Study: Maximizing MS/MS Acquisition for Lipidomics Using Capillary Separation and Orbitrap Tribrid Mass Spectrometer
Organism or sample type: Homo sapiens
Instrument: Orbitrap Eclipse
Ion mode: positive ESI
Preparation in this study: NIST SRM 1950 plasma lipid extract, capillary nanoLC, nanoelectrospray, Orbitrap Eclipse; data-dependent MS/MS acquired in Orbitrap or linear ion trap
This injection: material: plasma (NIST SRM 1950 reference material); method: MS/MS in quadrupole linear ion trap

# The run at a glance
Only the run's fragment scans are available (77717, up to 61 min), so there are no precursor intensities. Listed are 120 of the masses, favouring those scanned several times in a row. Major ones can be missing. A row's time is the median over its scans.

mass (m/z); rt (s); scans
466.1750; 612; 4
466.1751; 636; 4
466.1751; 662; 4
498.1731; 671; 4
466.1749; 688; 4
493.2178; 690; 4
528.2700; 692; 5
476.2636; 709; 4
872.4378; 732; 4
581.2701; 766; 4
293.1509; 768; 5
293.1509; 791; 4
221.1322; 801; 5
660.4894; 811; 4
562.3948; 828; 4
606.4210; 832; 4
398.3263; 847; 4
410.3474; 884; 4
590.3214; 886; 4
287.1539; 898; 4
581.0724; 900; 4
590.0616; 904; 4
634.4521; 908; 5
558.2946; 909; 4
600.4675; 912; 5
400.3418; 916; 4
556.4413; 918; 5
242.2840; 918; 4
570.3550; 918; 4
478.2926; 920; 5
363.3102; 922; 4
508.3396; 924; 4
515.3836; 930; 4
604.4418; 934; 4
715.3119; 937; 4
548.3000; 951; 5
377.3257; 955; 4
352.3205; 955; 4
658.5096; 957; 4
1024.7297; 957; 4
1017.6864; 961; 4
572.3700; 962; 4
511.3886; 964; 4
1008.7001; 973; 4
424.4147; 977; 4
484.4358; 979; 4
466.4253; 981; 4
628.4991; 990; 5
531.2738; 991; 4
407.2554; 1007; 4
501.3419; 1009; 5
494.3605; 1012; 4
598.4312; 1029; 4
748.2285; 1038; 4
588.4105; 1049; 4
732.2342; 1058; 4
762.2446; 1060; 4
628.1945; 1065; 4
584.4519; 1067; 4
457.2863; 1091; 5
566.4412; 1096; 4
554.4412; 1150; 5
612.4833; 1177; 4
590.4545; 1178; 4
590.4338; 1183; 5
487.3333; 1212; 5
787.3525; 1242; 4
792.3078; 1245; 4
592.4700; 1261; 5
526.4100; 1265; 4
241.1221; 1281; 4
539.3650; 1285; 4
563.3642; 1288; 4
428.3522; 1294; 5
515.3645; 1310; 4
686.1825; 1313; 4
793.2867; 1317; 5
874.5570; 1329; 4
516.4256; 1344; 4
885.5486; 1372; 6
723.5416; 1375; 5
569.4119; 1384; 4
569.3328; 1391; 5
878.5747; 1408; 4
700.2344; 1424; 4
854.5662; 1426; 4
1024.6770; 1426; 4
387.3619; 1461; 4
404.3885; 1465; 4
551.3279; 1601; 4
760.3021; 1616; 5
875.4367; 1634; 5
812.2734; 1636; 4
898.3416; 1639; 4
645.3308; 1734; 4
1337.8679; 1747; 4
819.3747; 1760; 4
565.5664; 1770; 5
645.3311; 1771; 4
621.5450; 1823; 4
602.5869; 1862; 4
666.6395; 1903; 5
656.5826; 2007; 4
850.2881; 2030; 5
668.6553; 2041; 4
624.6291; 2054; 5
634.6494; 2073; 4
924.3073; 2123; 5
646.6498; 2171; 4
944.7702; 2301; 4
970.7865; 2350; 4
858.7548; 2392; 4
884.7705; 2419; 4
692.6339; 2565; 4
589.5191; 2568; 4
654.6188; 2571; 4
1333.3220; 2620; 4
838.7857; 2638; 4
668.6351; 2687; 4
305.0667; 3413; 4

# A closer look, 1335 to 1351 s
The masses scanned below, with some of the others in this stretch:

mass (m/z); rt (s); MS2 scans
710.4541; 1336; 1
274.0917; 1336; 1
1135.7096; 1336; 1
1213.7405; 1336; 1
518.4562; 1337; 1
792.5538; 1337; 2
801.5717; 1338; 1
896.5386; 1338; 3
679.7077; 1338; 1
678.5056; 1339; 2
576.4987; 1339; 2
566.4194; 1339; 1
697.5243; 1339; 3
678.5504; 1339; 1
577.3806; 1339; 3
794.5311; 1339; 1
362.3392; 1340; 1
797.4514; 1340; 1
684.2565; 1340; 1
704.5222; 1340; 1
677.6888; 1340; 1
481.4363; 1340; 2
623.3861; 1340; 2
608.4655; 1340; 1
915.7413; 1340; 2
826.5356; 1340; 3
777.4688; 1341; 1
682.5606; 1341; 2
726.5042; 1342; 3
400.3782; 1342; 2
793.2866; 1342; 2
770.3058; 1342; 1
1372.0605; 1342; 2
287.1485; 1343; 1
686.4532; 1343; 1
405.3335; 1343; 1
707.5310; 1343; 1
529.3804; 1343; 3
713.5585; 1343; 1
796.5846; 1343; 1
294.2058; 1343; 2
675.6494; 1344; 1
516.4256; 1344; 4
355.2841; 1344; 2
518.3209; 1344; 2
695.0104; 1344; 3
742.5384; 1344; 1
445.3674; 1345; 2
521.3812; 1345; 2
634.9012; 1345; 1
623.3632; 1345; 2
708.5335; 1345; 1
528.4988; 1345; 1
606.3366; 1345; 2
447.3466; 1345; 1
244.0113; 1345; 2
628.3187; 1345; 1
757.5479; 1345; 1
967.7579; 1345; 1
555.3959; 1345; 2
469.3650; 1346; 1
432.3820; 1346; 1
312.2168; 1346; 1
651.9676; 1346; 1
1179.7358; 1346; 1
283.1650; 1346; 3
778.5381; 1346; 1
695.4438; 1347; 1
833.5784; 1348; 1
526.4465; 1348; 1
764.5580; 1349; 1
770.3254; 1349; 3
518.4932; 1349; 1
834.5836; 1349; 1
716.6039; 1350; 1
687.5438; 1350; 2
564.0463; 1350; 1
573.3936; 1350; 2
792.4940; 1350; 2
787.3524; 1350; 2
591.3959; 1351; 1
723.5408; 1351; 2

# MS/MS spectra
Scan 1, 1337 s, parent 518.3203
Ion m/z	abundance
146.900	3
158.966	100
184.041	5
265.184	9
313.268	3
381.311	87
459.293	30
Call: Best ion formula, uncertain: C24H50NNaO7P+. This scan alone may not settle the call. Much of the strong signal is not assigned to this ion.

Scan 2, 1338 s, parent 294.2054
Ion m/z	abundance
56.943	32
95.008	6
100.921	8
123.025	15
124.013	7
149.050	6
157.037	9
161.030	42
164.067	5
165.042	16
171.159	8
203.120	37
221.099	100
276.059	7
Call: Best ion formula, uncertain: C17H28NO3+. This scan alone may not settle the call. Much of the strong signal is not assigned to this ion.

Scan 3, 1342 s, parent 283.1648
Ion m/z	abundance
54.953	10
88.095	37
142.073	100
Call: Best ion formula, uncertain: C14H23N2O4+. This scan alone may not settle the call. (p = 0.73).
Chance of each structure for C7H11NO2 [2M+H]+: 1-morpholin-4-ylprop-2-en-1-one, C=CC(=O)N1CCOCC1: 0.24; something else: 0.76

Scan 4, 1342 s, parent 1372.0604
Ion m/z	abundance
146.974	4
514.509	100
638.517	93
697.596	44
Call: Best ion formula, uncertain: C74H150N4NaO12P2+. Another ion of the same compound would help confirm this. Much of the strong signal is not assigned to this ion.

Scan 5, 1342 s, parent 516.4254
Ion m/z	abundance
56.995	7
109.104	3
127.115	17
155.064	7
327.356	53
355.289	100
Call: The ion is C29H58NO6+. Much of the strong signal is not assigned to this ion.

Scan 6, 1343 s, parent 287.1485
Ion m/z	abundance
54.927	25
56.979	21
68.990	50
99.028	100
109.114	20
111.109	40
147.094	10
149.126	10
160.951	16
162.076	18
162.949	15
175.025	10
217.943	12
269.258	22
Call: Not annotated.

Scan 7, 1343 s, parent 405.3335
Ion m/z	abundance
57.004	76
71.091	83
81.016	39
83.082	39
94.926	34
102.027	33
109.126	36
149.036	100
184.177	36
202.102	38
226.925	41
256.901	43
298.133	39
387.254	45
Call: Best ion formula, uncertain: C24H46NaO3+. Another ion of the same compound would help confirm this.

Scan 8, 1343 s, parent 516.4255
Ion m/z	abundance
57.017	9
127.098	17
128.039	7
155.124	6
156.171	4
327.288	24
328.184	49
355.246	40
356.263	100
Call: The ion is C29H58NO6+. This scan alone may not settle the call. Much of the strong signal is not assigned to this ion.

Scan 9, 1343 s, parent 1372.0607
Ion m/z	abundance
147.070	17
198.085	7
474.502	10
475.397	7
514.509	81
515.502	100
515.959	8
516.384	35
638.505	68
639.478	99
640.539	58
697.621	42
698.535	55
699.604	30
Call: Best ion formula, uncertain: C74H150N4NaO12P2+. Another ion of the same compound would help confirm this. Much of the strong signal is not assigned to this ion.

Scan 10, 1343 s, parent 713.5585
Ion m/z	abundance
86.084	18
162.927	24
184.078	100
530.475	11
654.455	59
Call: Best ion formula, uncertain: C40H78N2O6P+. Much of the strong signal is not assigned to this ion.

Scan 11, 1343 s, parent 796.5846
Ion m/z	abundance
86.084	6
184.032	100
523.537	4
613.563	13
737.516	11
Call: Best ion formula, uncertain: C45H83NO8P+.

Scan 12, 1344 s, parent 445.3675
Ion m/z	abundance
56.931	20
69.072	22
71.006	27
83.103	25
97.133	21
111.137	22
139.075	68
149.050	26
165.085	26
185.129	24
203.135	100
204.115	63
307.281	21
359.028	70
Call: Likely siloxane background ion. This scan alone may not settle the call. (p = 0.93)

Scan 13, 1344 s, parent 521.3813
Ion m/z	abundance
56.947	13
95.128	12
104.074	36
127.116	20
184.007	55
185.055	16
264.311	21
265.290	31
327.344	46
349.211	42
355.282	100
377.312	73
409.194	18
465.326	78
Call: The ion is C29H54NaO6+. This scan alone may not settle the call.

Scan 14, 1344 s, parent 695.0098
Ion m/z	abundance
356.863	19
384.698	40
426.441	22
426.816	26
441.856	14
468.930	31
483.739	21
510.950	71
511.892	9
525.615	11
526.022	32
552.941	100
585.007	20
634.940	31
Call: Likely inorganic or metal-containing ion. (p = 0.65)

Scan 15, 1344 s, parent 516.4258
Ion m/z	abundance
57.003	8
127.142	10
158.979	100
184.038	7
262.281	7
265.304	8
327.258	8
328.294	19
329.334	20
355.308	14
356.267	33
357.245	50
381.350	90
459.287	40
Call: Best ion formula, uncertain: C29H58NO6+.

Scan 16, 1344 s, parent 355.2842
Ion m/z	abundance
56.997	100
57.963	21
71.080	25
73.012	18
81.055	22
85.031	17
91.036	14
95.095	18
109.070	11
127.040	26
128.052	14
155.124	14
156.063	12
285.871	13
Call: Best ion formula, uncertain: C21H39O4+. Much of the strong signal is not assigned to this ion.

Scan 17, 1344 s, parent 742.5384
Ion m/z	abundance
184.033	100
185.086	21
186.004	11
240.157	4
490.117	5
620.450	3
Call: Best ion formula, uncertain: C41H77NO8P+. This scan alone may not settle the call.

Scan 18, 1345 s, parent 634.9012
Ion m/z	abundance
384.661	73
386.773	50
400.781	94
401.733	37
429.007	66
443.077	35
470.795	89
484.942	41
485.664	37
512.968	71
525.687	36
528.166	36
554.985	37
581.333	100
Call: Likely inorganic or metal-containing ion. (p = 0.65)

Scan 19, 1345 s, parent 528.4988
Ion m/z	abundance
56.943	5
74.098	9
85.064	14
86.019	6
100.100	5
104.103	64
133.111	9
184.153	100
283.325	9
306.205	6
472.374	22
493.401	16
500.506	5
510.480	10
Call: Best ion formula, uncertain: C32H66NO4+. Much of the strong signal is not assigned to this ion.

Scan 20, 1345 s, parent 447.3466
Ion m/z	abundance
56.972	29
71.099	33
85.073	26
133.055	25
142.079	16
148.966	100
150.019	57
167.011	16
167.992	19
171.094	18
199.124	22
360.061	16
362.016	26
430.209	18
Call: The ion is C28H47O4+. This scan alone may not settle the call. Much of the strong signal is not assigned to this ion.

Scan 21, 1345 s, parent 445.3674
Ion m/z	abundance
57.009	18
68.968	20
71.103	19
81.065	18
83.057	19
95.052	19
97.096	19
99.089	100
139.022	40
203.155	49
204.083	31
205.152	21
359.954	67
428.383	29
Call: Likely siloxane background ion. This scan alone may not settle the call. (p = 0.93)

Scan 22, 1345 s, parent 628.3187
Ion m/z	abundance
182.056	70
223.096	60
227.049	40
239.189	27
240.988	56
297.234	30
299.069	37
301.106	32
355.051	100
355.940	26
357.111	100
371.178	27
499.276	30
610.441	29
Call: Neutral losses: C5H7NO3 to 499.276.

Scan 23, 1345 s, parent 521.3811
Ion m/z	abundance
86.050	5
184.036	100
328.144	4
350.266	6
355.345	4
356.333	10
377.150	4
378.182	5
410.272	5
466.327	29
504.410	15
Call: The ion is C29H54NaO6+. This scan alone may not settle the call.

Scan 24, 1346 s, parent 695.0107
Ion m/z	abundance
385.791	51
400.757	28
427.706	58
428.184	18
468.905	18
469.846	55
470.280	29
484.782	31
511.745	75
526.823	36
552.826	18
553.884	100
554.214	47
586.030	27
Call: Likely inorganic or metal-containing ion. (p = 0.65)

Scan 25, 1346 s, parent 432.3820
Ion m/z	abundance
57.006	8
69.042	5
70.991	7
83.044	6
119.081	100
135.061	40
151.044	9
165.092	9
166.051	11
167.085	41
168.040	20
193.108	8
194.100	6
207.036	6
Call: Not annotated.

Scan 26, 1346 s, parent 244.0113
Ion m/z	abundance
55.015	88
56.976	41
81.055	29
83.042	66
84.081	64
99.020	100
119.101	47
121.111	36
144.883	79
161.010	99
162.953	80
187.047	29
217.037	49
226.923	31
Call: No confident match or formula.

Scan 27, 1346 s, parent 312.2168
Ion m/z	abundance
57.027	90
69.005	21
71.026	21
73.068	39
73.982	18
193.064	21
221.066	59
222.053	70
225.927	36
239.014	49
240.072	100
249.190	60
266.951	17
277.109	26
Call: Best ion formula, uncertain: C17H30NO4+. Much of the strong signal is not assigned to this ion.

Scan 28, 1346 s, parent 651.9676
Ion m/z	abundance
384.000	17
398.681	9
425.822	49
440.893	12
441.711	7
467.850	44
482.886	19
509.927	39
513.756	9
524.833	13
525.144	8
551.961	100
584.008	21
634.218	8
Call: Likely inorganic or metal-containing ion. (p = 0.65)

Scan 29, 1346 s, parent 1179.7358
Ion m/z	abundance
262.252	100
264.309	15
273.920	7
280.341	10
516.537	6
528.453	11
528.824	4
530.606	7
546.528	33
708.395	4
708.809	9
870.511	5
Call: Best ion formula, uncertain: C59H107N2O21+. (p = 0.57)

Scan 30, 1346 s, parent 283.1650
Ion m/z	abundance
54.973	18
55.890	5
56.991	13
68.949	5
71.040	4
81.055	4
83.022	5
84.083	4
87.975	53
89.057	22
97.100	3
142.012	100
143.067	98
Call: Best ion formula, uncertain: C14H23N2O4+. This scan alone may not settle the call. Much of the strong signal is not assigned to this ion.

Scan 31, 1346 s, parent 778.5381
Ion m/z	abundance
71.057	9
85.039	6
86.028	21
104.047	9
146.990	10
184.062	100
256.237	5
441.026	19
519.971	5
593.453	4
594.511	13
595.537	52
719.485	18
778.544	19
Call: Best ion formula, uncertain: C44H77NO8P+.

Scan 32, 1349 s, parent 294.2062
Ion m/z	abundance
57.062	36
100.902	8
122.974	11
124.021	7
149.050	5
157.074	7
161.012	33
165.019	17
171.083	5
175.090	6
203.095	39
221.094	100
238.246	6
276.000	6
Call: Best ion formula, uncertain: C17H28NO3+. Much of the strong signal is not assigned to this ion.

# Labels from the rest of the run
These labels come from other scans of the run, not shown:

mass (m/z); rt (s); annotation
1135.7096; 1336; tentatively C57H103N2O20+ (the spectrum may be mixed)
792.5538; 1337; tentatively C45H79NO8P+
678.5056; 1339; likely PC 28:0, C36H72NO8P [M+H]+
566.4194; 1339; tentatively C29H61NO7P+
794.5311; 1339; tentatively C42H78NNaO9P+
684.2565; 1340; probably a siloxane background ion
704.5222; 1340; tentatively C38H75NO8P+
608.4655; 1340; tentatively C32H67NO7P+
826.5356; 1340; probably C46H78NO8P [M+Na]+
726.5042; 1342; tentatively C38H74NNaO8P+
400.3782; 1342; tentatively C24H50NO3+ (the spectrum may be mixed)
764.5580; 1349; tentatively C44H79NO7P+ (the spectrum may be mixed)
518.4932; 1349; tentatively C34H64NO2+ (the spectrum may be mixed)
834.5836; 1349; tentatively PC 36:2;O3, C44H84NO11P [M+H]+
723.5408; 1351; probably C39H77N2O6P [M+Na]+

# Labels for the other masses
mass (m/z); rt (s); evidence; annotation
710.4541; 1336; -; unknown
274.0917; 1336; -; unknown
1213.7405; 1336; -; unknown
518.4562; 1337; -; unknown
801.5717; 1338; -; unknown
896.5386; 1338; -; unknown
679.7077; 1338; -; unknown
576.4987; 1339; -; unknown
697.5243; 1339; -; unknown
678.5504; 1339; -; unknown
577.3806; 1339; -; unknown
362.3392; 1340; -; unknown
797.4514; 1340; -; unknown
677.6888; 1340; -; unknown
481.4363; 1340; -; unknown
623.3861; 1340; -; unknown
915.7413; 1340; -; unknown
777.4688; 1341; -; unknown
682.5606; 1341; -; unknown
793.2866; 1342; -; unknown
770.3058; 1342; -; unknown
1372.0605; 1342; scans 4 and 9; tentatively C74H150N4NaO12P2+ (the spectrum may be mixed)
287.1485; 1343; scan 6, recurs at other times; unknown (perhaps background, or a peak's tail)
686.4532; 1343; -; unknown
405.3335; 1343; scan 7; tentatively C24H46NaO3+
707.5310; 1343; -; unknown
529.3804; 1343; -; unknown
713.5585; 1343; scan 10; tentatively C40H78N2O6P+ (the spectrum may be mixed)
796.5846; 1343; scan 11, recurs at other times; tentatively C45H83NO8P+ (perhaps background, or a peak's tail)
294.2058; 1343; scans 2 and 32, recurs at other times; tentatively C17H28NO3+ (the spectrum may be mixed) (perhaps background, or a peak's tail)
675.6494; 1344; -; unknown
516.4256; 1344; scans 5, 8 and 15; probably C29H58NO6+ (the spectrum may be mixed)
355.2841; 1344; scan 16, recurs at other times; tentatively C21H39O4+ (the spectrum may be mixed) (perhaps background, or a peak's tail)
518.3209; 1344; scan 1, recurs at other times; tentatively C24H50NNaO7P+ (the spectrum may be mixed) (perhaps background, or a peak's tail)
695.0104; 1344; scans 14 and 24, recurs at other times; probably an inorganic or metal-containing ion (perhaps background, or a peak's tail)
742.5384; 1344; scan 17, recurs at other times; tentatively C41H77NO8P+ (perhaps background, or a peak's tail)
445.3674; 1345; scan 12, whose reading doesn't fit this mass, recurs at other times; unknown (perhaps background, or a peak's tail)
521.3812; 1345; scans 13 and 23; probably C29H54NaO6+
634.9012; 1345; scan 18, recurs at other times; probably an inorganic or metal-containing ion (perhaps background, or a peak's tail)
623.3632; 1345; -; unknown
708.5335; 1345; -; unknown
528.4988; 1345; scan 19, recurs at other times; tentatively C32H66NO4+ (the spectrum may be mixed) (perhaps background, or a peak's tail)
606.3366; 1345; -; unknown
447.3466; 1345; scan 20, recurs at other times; probably C28H47O4+ (the spectrum may be mixed) (perhaps background, or a peak's tail)
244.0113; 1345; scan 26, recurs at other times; unknown (perhaps background, or a peak's tail)
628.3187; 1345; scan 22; unknown
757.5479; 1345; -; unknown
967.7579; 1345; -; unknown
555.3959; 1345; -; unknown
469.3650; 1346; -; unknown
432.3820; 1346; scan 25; unknown
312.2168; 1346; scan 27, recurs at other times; tentatively C17H30NO4+ (the spectrum may be mixed) (perhaps background, or a peak's tail)
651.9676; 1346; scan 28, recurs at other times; probably an inorganic or metal-containing ion (perhaps background, or a peak's tail)
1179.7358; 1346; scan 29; tentatively C59H107N2O21+
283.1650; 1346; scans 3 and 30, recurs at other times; tentatively C14H23N2O4+ (perhaps background, or a peak's tail)
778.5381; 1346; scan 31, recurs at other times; tentatively C44H77NO8P+ (perhaps background, or a peak's tail)
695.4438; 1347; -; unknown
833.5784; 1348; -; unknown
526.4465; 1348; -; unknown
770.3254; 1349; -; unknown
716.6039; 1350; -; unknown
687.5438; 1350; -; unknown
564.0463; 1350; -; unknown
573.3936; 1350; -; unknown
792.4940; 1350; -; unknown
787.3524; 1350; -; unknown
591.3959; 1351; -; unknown